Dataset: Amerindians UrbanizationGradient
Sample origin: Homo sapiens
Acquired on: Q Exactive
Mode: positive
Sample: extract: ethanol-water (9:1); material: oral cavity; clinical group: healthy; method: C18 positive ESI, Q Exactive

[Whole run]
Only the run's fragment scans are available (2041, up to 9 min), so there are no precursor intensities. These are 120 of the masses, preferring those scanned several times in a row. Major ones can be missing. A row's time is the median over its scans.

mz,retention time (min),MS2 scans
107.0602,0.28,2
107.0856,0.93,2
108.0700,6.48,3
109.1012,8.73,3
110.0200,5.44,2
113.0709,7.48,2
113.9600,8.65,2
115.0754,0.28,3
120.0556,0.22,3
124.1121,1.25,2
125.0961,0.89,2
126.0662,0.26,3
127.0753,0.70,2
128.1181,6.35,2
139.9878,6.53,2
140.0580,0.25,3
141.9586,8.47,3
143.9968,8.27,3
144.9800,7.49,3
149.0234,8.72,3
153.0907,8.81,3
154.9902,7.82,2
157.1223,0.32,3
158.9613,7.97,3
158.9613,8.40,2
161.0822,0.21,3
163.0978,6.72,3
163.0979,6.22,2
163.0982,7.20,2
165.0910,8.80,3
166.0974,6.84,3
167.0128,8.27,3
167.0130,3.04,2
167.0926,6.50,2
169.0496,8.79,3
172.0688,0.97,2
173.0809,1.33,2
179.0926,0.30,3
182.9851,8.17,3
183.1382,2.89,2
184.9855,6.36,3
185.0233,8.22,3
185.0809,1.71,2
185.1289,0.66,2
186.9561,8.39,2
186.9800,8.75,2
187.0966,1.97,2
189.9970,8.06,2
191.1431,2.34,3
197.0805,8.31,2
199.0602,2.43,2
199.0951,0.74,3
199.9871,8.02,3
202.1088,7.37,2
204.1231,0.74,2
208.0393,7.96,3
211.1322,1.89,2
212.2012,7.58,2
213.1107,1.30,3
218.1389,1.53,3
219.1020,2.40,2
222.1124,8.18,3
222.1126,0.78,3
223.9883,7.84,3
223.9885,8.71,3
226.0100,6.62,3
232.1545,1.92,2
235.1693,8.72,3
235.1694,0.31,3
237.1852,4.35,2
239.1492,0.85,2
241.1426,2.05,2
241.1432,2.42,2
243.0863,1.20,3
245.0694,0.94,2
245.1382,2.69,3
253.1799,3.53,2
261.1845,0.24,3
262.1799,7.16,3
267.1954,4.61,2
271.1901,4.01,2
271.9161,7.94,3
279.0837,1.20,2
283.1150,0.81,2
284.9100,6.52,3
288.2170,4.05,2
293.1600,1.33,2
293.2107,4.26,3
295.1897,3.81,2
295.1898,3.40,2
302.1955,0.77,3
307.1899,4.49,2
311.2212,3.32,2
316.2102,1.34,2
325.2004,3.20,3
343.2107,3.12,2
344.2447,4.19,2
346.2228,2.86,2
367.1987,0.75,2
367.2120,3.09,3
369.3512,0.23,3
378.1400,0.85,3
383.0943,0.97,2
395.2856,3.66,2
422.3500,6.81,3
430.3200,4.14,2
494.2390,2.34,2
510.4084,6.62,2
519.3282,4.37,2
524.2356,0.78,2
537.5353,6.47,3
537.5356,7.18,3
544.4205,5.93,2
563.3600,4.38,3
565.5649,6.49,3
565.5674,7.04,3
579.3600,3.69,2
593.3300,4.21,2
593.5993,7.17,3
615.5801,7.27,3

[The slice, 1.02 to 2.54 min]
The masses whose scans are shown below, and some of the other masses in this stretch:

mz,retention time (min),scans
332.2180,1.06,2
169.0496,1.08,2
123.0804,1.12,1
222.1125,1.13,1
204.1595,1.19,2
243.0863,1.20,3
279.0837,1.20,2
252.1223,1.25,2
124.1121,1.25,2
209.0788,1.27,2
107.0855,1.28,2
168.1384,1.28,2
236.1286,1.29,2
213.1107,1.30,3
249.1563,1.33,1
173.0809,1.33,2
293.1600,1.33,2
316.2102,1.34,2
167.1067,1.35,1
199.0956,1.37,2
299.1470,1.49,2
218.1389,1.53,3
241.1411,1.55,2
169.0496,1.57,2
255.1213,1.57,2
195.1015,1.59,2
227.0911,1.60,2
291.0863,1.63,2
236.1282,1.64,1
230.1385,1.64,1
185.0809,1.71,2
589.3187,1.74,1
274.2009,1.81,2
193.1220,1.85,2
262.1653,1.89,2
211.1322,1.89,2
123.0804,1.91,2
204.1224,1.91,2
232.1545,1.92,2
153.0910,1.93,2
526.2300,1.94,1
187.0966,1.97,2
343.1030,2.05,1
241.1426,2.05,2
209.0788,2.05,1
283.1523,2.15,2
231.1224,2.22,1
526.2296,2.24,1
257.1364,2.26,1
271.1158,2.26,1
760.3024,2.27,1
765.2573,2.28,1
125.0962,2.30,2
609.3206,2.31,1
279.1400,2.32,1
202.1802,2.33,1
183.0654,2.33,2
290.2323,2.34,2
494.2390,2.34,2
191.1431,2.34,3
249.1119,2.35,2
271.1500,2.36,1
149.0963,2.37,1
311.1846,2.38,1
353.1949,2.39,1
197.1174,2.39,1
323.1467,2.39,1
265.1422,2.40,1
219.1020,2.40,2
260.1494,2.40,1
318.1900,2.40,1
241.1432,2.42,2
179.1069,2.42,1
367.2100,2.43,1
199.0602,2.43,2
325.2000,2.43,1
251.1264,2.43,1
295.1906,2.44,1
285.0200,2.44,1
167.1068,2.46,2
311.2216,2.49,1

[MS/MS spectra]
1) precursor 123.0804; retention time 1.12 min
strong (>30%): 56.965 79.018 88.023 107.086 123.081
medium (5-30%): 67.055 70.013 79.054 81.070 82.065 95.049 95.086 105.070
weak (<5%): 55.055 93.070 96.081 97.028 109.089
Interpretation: C8H11O+; most likely C8H10O as [M+H]+. No structure assigned. Estimated probability 0.95.
Peak formulas, by exact mass:
  67.055 C5H7+ (C3H4O lost)
  79.018 C5H3O+ (C3H8 lost)
  79.054 C6H7+ (C2H4O lost)
  81.070 C6H9+ (C2H2O lost)
  93.070 C7H9+ (CH2O lost)
  95.049 C6H7O+ (C2H4 lost)
  95.086 C7H11+ (CO lost)
  105.070 C8H9+ (H2O lost)

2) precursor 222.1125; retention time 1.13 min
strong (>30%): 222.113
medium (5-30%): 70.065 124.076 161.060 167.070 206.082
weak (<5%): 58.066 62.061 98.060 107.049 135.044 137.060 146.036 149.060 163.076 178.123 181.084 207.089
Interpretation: C12H16NO3+; most likely C12H15NO3 as [M+H]+. No structure assigned. Estimated probability 0.76.
Peak formulas, by exact mass:
  58.066 C3H8N+
  62.061 C2H8NO+
  70.065 C4H8N+
  98.060 C5H8NO+
  107.049 C7H7O+
  124.076 C7H10NO+ (C5H6O2 lost)
  135.044 C8H7O2+ (C4H9NO lost)
  137.060 C8H9O2+ (C4H7NO lost)
  149.060 C9H9O2+ (C3H7NO lost)
  161.060 C10H9O2+ (C2H7NO lost)
  163.076 C10H11O2+ (C2H5NO lost)
  167.070 C9H11O3+ (C3H5N lost)
  178.123 C11H16NO+ (CO2 lost)
  206.082 C11H12NO3+ (CH4 lost)
  222.113 precursor

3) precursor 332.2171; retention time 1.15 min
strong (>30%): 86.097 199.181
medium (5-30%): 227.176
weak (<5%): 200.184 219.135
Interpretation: C15H30N3O5+; most likely C15H29N3O5 as [M+H]+. No structure assigned. Estimated probability 0.97. Class: Polypeptides.
Candidates for C15H29N3O5 [M+H]+, with the chance of each:
  Ile-Ile-Ser, CCC(C)C(N)C(=O)NC(C(=O)NC(CO)C(=O)O)C(C)CC (9%)
  Ile-Leu-Ser, CCC(C)C(N)C(=O)NC(CC(C)C)C(=O)NC(CO)C(=O)O (8%)
  Leu-Ile-Ser, CCC(C)C(NC(=O)C(N)CC(C)C)C(=O)NC(CO)C(=O)O (7%)
  Leu-Leu-Ser, CC(C)CC(N)C(=O)NC(CC(C)C)C(=O)NC(CO)C(=O)O (5%)
  not listed (71%)
Peak formulas, by exact mass:
  86.097 C5H12N+
  199.181 C11H23N2O+
  227.176 C12H23N2O2+

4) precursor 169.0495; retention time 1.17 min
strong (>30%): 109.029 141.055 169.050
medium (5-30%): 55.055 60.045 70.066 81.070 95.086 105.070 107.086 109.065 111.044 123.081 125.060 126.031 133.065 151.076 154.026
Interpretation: C8H9O4+; most likely C8H8O4 as [M+H]+. No structure assigned. Estimated probability 0.96.
Candidates for C8H8O4 [M+H]+, with the chance of each:
  2,6-Dimethoxyquinone, COC1=CC(=O)C=C(OC)C1=O (18%)
  2,5-Dimethoxy-1,4-benzoquinone, COC1=CC(=O)C(OC)=CC1=O (14%)
  4,5-dimethoxycyclohexa-3,5-diene-1,2-dione, COC1=CC(=O)C(=O)C=C1OC (5%)
  3,5-dimethoxycyclohexa-3,5-diene-1,2-dione, COC1=CC(=O)C(=O)C(OC)=C1 (4%)
  not listed (59%)
Peak formulas, by exact mass:
  55.055 C4H7+
  81.070 C6H9+ (C2O4 lost)
  109.029 C6H5O2+ (C2H4O2 lost)
  111.044 C6H7O2+ (C2H2O2 lost)
  125.060 C7H9O2+ (CO2 lost)
  126.031 C6H6O3+•
  141.055 C7H9O3+ (CO lost)
  169.050 precursor

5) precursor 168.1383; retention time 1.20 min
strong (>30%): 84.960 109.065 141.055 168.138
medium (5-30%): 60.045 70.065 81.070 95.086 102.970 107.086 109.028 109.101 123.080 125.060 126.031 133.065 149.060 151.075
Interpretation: Ion formula C10H18NO+; adduct and structure open.

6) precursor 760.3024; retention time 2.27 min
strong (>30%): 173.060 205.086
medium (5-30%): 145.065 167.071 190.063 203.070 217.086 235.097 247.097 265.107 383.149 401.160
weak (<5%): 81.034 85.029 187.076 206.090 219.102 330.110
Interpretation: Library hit: Eleutheroside E; C34H46O18; [M+NH4]+; C1(O)C(O)C(CO)OC(Oc2c(OC)cc(C3OCC4C(c5cc(OC)c(OC6OC(CO)C(O)C(O)C6O)c(OC)c5)OCC34)cc2OC)C1O. Isomers are not excluded. (Lignan glycosides).
Peak formulas, by exact mass:
  167.071 C9H11O3+
  173.060 C11H9O2+
  190.063 C11H10O3+•
  203.070 C12H11O3+
  205.086 C12H13O3+
  217.086 C13H13O3+
  219.102 C13H15O3+
  235.097 C13H15O4+
  247.097 C14H15O4+
  265.107 C14H17O5+
  383.149 C22H23O6+
  401.160 C22H25O7+

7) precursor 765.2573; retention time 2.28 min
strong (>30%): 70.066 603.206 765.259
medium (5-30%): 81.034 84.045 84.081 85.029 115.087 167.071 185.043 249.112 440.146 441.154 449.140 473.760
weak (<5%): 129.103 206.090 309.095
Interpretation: Appears at about the same time as scan 6, and the two masses fit one molecule, C34H46O18, as [M+NH4]+ there and [M+Na]+ here. Without that clue: Losses from the precursor: C6H10O5 to 603.206. By mass alone: 167.071 C9H11O3+, 129.103 C6H13N2O+, 115.087 C5H11N2O+, 85.029 C4H5O2+, 84.081 C5H10N+, 84.045 C4H6NO+, 81.034 C5H5O+, 70.066 C4H8N+. Commonly read as 70.066 (proline immonium), though other structures fit. No confident formula. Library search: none.

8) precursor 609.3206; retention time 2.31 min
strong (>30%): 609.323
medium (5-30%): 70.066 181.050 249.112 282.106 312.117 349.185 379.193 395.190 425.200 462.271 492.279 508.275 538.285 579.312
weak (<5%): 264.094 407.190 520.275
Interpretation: Ion formula probably C26H46N6NaO9+. Estimated probability 0.56.
Peak formulas, by exact mass:
  70.066 C4H8N+
  181.050 C9H9O4+
  492.279 C22H39N5NaO6+
  538.285 C23H41N5NaO8+ (C3H5NO lost)
  579.312 C25H44N6NaO8+ (CH2O lost)
  609.323 precursor

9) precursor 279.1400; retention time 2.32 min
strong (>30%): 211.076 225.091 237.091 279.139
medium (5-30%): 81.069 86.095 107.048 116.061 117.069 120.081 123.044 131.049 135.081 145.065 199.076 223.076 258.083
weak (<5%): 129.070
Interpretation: By mass alone: 129.070 C10H9+. No confident formula. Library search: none.

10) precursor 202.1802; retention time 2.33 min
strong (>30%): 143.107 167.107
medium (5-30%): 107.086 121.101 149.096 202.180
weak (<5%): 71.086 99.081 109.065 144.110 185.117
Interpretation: Likely Hexanoylcholine, CCCCCC(=O)OCC[N+](C)(C)C (C11H24NO2, [M]+). Estimated probability 0.72. Class: Organonitrogen compounds.
Candidates for C11H24NO2 [M]+, with the chance of each:
  Hexanoylcholine, CCCCCC(=O)OCC[N+](C)(C)C (72%)
  not listed (28%)
Peak formulas, by exact mass:
  107.086 C8H11+
  143.107 C8H15O2+ (*CCOC(=O)CCCCC)
  202.180 precursor

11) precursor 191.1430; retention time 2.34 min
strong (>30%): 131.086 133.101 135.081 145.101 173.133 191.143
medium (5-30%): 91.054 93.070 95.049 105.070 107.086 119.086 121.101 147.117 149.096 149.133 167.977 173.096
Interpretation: Ion formula C13H19O+; adduct and structure open. Estimated probability 1.00.
Peak formulas, by exact mass:
  91.054 C7H7+
  93.070 C7H9+ (C6H10O lost)
  95.049 C6H7O+ (C7H12 lost)
  105.070 C8H9+ (C5H10O lost)
  107.086 C8H11+ (C5H8O lost)
  119.086 C9H11+ (C4H8O lost)
  131.086 C10H11+ (C3H8O lost)
  145.101 C11H13+ (C2H6O lost)
  147.117 C11H15+ (C2H4O lost)
  149.096 C10H13O+ (C3H6 lost)
  149.133 C11H17+ (C2H2O lost)
  173.133 C13H17+ (H2O lost)
  191.143 precursor

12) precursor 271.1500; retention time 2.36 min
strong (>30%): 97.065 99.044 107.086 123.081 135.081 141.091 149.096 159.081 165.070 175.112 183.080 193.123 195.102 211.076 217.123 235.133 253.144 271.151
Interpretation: By mass alone: 107.086 C8H11+. No confident formula. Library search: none.

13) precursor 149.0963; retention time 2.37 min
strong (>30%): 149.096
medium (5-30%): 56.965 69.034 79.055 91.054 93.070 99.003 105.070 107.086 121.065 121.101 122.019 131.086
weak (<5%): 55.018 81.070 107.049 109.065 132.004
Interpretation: Ion formula C10H13O+; adduct and structure open. Estimated probability 1.00.
Peak formulas, by exact mass:
  55.018 C3H3O+ (C7H10 lost)
  69.034 C4H5O+ (C6H8 lost)
  79.055 C6H7+ (C4H6O lost)
  81.070 C6H9+ (C4H4O lost)
  91.054 C7H7+ (C3H6O lost)
  93.070 C7H9+ (C3H4O lost)
  105.070 C8H9+ (C2H4O lost)
  107.049 C7H7O+ (C3H6 lost)
  107.086 C8H11+ (C2H2O lost)
  109.065 C7H9O+ (C3H4 lost)
  121.065 C8H9O+ (C2H4 lost)
  131.086 C10H11+ (H2O lost)
  149.096 precursor

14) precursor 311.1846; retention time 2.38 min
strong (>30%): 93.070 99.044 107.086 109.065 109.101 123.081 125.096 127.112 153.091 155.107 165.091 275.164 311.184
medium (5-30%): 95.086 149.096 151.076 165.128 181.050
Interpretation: Losses from the precursor: 2 H2O to 275.164, C6H10O4 to 165.128. Formula candidates: C17H27O5+, score 0.88. If C17H27O5+: fragment formulas: 275.164 C17H23O3+, 181.050 C9H9O4+, 165.128 C11H17O+, 165.091 C10H13O2+, 155.107 C9H15O2+, 153.091 C9H13O2+, 151.076 C9H11O2+, 149.096 C10H13O+, 127.112 C8H15O+, 109.101 C8H13+, 109.065 C7H9O+, 107.086 C8H11+, 99.044 C5H7O2+, 95.086 C7H11+, 93.070 C7H9+. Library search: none.

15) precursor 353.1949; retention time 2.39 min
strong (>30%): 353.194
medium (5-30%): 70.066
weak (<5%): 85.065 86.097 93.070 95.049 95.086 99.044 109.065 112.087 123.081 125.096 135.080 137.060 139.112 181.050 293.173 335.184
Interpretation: Losses from the precursor: H2O to 335.184. By mass alone: 99.044 C5H7O2+, 95.086 C7H11+, 95.049 C6H7O+, 93.070 C7H9+, 86.097 C5H12N+, 70.066 C4H8N+. Commonly read as 86.097 (leucine or isoleucine immonium), 70.066 (proline immonium), though other structures fit. Formula candidates: C18H26N4NaO2+, score 0.08. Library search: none.

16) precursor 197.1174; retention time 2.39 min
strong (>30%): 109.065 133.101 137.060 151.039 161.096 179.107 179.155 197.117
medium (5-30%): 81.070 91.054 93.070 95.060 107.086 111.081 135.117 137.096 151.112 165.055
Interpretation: Tentatively Loliolide, CC1(C)CC(O)CC2(C)OC(=O)C=C12 (C11H16O3, [M+H]+). Estimated probability 0.58.
Candidates for C11H16O3 [M+H]+, with the chance of each:
  Loliolide, CC1(C)CC(O)CC2(C)OC(=O)C=C12 (58%)
  not listed (42%)
Peak formulas, by exact mass:
  81.070 C6H9+
  91.054 C7H7+
  93.070 C7H9+
  107.086 C8H11+ (C3H6O3 lost)
  109.065 C7H9O+ (C4H8O2 lost)
  111.081 C7H11O+ (C4H6O2 lost)
  135.117 C10H15+ (CH2O3 lost)
  137.060 C8H9O2+ (C3H8O lost)
  137.096 C9H13O+ (C2H4O2 lost)
  151.112 C10H15O+ (CH2O2 lost)
  161.096 C11H13O+ (2 H2O lost)
  179.107 C11H15O2+ (H2O lost)
  197.117 precursor

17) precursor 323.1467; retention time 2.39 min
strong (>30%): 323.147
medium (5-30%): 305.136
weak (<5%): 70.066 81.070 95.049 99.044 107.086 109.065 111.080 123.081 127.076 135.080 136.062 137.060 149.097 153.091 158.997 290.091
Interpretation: Losses from the precursor: H2O to 305.136. By mass alone: 149.097 C10H13O+, 109.065 C7H9O+, 107.086 C8H11+, 81.070 C6H9+, 70.066 C4H8N+. Commonly read as 70.066 (proline immonium), though other structures fit. Formula candidates: C12H23N2O8+, score 0.14. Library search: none.

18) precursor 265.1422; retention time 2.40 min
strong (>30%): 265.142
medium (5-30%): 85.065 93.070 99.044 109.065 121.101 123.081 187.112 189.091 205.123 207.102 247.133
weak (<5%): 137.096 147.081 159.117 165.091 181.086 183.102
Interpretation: Losses from the precursor: H2O to 247.133. Formula candidates: C15H21O4+, score 0.90. If C15H21O4+: assigned ions: 247.133 C15H19O3+, 207.102 C12H15O3+, 205.123 C13H17O2+, 189.091 C12H13O2+, 187.112 C13H15O+, 183.102 C10H15O3+, 181.086 C10H13O3+, 165.091 C10H13O2+, 159.117 C12H15+, 147.081 C10H11O+, 137.096 C9H13O+, 109.065 C7H9O+, 99.044 C5H7O2+, 93.070 C7H9+, 85.065 C5H9O+. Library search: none. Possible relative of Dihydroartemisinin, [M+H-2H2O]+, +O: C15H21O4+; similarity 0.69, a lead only.

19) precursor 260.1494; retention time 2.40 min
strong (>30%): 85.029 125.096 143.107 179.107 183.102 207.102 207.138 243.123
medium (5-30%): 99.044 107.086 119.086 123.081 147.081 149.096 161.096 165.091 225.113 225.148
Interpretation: acylcarnitine; CAR 5:1;O; C12H21NO5; [M+H]+.
Peak formulas, by exact mass:
  85.029 C4H5O2+
  99.044 C5H7O2+
  107.086 C8H11+
  119.086 C9H11+
  143.107 C8H15O2+
  147.081 C10H11O+
  149.096 C10H13O+
  161.096 C11H13O+
  165.091 C10H13O2+
  179.107 C11H15O2+
  183.102 C10H15O3+ (C2H7NO2 lost)
  207.102 C12H15O3+ (2 H2O + NH3 lost)
  225.113 C12H17O4+ (H2O + NH3 lost)
  243.123 C12H19O5+ (NH3 lost)

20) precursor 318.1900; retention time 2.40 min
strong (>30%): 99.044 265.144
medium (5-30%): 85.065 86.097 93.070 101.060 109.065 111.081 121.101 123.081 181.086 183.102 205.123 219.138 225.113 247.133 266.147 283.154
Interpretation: C15H28NO6+; most likely C15H24O6 as [M+NH4]+. No structure assigned. Estimated probability 0.99.
Peak formulas, by exact mass:
  85.065 C5H9O+
  93.070 C7H9+
  99.044 C5H7O2+
  101.060 C5H9O2+
  109.065 C7H9O+
  111.081 C7H11O+
  183.102 C10H15O3+
  205.123 C13H17O2+
  219.138 C14H19O2+
  225.113 C12H17O4+
  247.133 C15H19O3+
  265.144 C15H21O4+ (2 H2O + NH3 lost)
  283.154 C15H23O5+ (H2O + NH3 lost)

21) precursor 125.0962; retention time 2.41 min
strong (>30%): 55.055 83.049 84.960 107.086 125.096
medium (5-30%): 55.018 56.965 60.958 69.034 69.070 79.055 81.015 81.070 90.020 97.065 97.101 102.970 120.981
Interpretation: C8H13O+; most likely C8H12O as [M+H]+. No structure assigned. Estimated probability 0.74.
Peak formulas, by exact mass:
  55.018 C3H3O+ (C5H10 lost)
  55.055 C4H7+ (C4H6O lost)
  69.034 C4H5O+ (C4H8 lost)
  69.070 C5H9+ (C3H4O lost)
  79.055 C6H7+ (C2H6O lost)
  81.070 C6H9+ (C2H4O lost)
  83.049 C5H7O+ (C3H6 lost)
  97.065 C6H9O+ (C2H4 lost)
  97.101 C7H13+ (CO lost)
  107.086 C8H11+ (H2O lost)

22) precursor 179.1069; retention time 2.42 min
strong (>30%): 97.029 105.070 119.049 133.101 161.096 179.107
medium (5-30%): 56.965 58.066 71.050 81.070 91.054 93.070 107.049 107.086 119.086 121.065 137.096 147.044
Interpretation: Elutes with scan 16, and the two masses fit one molecule, C11H16O3, as [M+H]+ there and [M+H-H2O]+ here. The ion is then C11H15O2+.
Peak formulas, by exact mass:
  71.050 C4H7O+
  81.070 C6H9+ (C5H6O2 lost)
  91.054 C7H7+ (C4H8O2 lost)
  93.070 C7H9+ (C4H6O2 lost)
  97.029 C5H5O2+ (C6H10 lost)
  105.070 C8H9+ (C3H6O2 lost)
  107.049 C7H7O+ (C4H8O lost)
  107.086 C8H11+ (C3H4O2 lost)
  119.049 C8H7O+ (C3H8O lost)
  119.086 C9H11+ (C2H4O2 lost)
  121.065 C8H9O+ (C3H6O lost)
  137.096 C9H13O+ (C2H2O lost)
  161.096 C11H13O+ (H2O lost)
  179.107 precursor

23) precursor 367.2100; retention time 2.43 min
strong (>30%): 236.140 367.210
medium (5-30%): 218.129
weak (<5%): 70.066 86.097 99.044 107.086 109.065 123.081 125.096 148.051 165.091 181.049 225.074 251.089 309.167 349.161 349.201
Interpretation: [M+Na]+ of C18H32O6; a weak lead is delta14-9-PhytoF, CCC(O)C=CC(O)C1CC(O)C(CCCCCCCC(=O)O)O1 or something close to it. Estimated probability 0.55.
Candidates for C18H32O6 [M+Na]+, with the chance of each:
  delta14-9-PhytoF, CCC(O)C=CC(O)C1CC(O)C(CCCCCCCC(=O)O)O1 (14%)
  delta10-13-PhytoF, CCC1OC(C(O)C=CC(O)CCCCCCCC(=O)O)CC1O (6%)
  delta14-10-PhytoF, CCC(O)C=CC1OC(C(O)CCCCCCCC(=O)O)CC1O (6%)
  FA 18:2+4O, CCC(O)C1CC(O)C(C=CC(O)CCCCCCCC(=O)O)O1 (6%)
  CCC(O)C1CC(O)C(CC=CCC(O)CCCCCC(=O)O)O1 (5%)
  not listed (63%)
Peak formulas, by exact mass:
  99.044 C5H7O2+
  109.065 C7H9O+
  165.091 C10H13O2+
  309.167 C15H26NaO5+ (C3H6O lost)
  349.201 C18H30NaO5+ (H2O lost)
  367.210 precursor

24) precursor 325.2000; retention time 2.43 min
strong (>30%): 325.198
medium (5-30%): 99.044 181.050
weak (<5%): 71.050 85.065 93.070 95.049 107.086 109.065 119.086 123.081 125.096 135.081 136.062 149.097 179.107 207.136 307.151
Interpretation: Formula candidates: C18H29O5+, score 0.81. If C18H29O5+: assigned ions: 181.050 C9H9O4+, 179.107 C11H15O2+, 149.097 C10H13O+, 119.086 C9H11+, 109.065 C7H9O+, 107.086 C8H11+, 99.044 C5H7O2+, 95.049 C6H7O+, 93.070 C7H9+, 85.065 C5H9O+, 71.050 C4H7O+. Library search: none. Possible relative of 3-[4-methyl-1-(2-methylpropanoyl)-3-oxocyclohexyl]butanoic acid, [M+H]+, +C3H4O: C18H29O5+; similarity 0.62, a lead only.

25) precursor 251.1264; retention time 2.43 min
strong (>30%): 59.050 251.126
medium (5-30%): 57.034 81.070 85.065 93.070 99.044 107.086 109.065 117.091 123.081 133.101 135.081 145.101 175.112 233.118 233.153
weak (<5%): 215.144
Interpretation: Formula candidates: C14H19O4+, score 0.79. The first would be C14H18O4 as [M+H]+. If C14H19O4+: assigned product ions: 233.118 C14H17O3+, 175.112 C12H15O+, 145.101 C11H13+, 117.091 C6H13O2+, 109.065 C7H9O+, 107.086 C8H11+, 99.044 C5H7O2+, 93.070 C7H9+, 85.065 C5H9O+, 81.070 C6H9+, 59.050 C3H7O+, 57.034 C3H5O+. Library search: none.

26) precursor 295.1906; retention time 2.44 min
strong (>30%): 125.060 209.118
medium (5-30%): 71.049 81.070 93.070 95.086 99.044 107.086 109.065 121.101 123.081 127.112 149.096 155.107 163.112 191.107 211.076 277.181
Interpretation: C17H27O4+; most likely C17H26O4 as [M+H]+. No structure assigned. Estimated probability 0.78.
Peak formulas, by exact mass:
  71.049 C4H7O+
  81.070 C6H9+
  93.070 C7H9+
  95.086 C7H11+
  99.044 C5H7O2+
  107.086 C8H11+
  109.065 C7H9O+
  125.060 C7H9O2+
  127.112 C8H15O+
  149.096 C10H13O+
  155.107 C9H15O2+
  163.112 C11H15O+
  191.107 C12H15O2+
  209.118 C12H17O3+ (C5H10O lost)
  277.181 C17H25O3+ (H2O lost)

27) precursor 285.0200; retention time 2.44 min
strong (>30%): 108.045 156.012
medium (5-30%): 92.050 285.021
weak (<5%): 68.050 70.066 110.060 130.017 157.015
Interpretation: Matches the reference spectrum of Sulfachloropyridazine. Formula C10H9ClN4O2S, ion [M+H]+, structure Nc1ccc(S(=O)(=O)Nc2ccc(Cl)nn2)cc1. The isomer Sulfaclozine (Nc1ccc(S(=O)(=O)Nc2cncc(Cl)n2)cc1) fits about as well. (Benzenoids / Benzene and substituted derivatives).
Peak formulas, by exact mass:
  68.050 C4H6N+
  92.050 C6H6N+
  108.045 C6H6NO+
  110.060 C6H8NO+
  130.017 C4H5ClN3+
  156.012 C6H6NO2S+
  285.021 precursor

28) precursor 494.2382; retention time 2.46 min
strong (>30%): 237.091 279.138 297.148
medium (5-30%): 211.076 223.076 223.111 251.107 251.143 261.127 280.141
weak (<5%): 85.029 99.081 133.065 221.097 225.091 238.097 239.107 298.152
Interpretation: Ion formula C25H36NO9+; adduct and structure open. Estimated probability 1.00.
Peak formulas, by exact mass:
  211.076 C14H11O2+
  223.076 C15H11O2+
  223.111 C16H15O+
  225.091 C15H13O2+
  237.091 C16H13O2+
  251.107 C17H15O2+
  251.143 C18H19O+
  261.127 C19H17O+
  297.148 C19H21O3+

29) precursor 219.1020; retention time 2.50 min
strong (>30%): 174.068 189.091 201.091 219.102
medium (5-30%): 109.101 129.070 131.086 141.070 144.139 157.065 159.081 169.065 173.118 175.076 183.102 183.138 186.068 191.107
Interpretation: Ion formula C13H15O3+; adduct and structure open. Estimated probability 1.00.
Peak formulas, by exact mass:
  129.070 C10H9+ (C3H6O3 lost)
  131.086 C10H11+ (C3H4O3 lost)
  141.070 C11H9+ (C2H6O3 lost)
  157.065 C11H9O+ (C2H6O2 lost)
  159.081 C11H11O+ (C2H4O2 lost)
  169.065 C12H9O+
  174.068 C11H10O2+•
  175.076 C11H11O2+ (C2H4O lost)
  186.068 C12H10O2+•
  189.091 C12H13O2+ (CH2O lost)
  191.107 C12H15O2+ (CO lost)
  201.091 C13H13O2+ (H2O lost)
  219.102 precursor

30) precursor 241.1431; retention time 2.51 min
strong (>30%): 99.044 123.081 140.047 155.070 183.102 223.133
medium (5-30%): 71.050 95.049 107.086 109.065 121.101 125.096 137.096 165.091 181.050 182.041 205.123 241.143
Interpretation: Ion formula C13H21O4+; adduct and structure open. Estimated probability 0.99.
Candidates for C13H20O4 [M+H]+, with the chance of each:
  tridecane-2,5,8,11-tetrone, CCC(=O)CCC(=O)CCC(=O)CCC(C)=O (10%)
  tridecane-2,5,8,12-tetrone, CC(=O)CCCC(=O)CCC(=O)CCC(C)=O (6%)
  tridecane-2,5,9,12-tetrone, CC(=O)CCC(=O)CCCC(=O)CCC(C)=O (6%)
  not listed (78%)
Peak formulas, by exact mass:
  71.050 C4H7O+
  95.049 C6H7O+
  99.044 C5H7O2+
  107.086 C8H11+
  109.065 C7H9O+
  137.096 C9H13O+
  140.047 C7H8O3+•
  155.070 C8H11O3+ (C5H10O lost)
  165.091 C10H13O2+ (C3H8O2 lost)
  183.102 C10H15O3+ (C3H6O lost)
  205.123 C13H17O2+ (2 H2O lost)
  223.133 C13H19O3+ (H2O lost)
  241.143 precursor

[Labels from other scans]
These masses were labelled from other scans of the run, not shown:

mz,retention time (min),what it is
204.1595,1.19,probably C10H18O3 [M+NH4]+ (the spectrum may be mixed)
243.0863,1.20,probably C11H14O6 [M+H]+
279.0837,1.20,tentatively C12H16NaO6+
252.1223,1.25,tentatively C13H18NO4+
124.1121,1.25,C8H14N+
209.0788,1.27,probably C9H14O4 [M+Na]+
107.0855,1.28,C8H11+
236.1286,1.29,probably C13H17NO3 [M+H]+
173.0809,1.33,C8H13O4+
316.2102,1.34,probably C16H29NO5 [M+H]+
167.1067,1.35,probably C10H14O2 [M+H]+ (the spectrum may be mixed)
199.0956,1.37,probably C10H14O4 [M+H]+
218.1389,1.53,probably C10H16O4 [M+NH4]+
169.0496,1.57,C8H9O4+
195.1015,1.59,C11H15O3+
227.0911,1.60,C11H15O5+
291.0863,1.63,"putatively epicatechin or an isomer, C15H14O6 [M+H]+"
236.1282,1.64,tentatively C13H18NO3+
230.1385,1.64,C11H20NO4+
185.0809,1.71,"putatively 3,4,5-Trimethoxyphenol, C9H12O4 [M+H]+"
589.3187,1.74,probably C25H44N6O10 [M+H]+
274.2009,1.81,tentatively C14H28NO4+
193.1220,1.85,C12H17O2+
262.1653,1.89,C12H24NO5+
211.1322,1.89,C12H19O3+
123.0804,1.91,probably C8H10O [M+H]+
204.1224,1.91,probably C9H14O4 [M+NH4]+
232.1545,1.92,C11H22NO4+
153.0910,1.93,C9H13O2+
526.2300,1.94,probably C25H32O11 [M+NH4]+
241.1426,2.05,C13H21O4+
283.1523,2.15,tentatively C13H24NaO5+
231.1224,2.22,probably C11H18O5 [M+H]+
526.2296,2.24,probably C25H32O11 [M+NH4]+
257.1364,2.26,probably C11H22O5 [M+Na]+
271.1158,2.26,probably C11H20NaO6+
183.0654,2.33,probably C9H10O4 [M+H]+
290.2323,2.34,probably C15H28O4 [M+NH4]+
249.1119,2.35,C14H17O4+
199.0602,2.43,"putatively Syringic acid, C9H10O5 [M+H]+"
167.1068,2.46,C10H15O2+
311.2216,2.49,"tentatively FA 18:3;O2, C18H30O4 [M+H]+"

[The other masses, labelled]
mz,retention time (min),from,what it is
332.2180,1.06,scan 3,probably C15H29N3O5 [M+H]+
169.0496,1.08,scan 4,probably C8H8O4 [M+H]+
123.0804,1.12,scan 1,probably C8H10O [M+H]+
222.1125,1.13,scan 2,probably C12H15NO3 [M+H]+
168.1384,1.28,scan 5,probably C10H18NO+
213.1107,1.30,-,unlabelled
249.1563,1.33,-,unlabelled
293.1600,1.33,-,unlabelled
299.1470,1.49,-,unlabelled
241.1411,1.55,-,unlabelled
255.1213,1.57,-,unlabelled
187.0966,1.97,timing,probably [M+H]+ of the molecule that gives 204.1224 (C9H14O4)
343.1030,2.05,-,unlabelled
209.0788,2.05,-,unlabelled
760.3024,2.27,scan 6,"putatively Eleutheroside E or an isomer, C34H46O18 [M+NH4]+"
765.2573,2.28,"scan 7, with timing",probably [M+Na]+ of the molecule that gives 760.3024 (putatively Eleutheroside E or an isomer)
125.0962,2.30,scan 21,probably C8H12O [M+H]+
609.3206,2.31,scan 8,tentatively C26H46N6NaO9+
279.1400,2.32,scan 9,unlabelled
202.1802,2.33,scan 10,"likely Hexanoylcholine, C11H24NO2 [M]+"
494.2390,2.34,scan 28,C25H36NO9+
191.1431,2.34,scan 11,C13H19O+
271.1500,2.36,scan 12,unlabelled
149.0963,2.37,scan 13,C10H13O+
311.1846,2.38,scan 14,unlabelled
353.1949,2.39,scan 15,unlabelled
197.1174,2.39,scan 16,"tentatively Loliolide, C11H16O3 [M+H]+"
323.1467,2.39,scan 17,unlabelled
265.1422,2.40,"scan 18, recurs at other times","unlabelled (perhaps background, or a peak's tail)"
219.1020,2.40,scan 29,C13H15O3+
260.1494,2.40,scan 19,"CAR 5:1;O, C12H21NO5 [M+H]+"
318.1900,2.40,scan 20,probably C15H24O6 [M+NH4]+
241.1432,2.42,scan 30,C13H21O4+
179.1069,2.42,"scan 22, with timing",probably [M+H-H2O]+ of the molecule that gives 197.1174 (tentatively Loliolide)
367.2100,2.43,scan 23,"tentatively delta14-9-PhytoF or an isomer, C18H32O6 [M+Na]+"
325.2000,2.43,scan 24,unlabelled
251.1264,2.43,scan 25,unlabelled
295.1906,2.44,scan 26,probably C17H26O4 [M+H]+
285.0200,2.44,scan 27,"putatively Sulfachloropyridazine or an isomer, C10H9ClN4O2S [M+H]+, often an added standard"

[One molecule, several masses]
- At 1.91 min, 2 masses probably come from one molecule, C9H14O4: 204.1224 [M+NH4]+ and 187.0966 [M+H]+.
- At 2.27 min, 2 masses probably come from one molecule, putatively Eleutheroside E or an isomer (C34H46O18): 760.3024 [M+NH4]+ and 765.2573 [M+Na]+.
- At 2.39 min, 2 masses probably come from one molecule, tentatively Loliolide (C11H16O3): 197.1174 [M+H]+ and 179.1069 [M+H-H2O]+.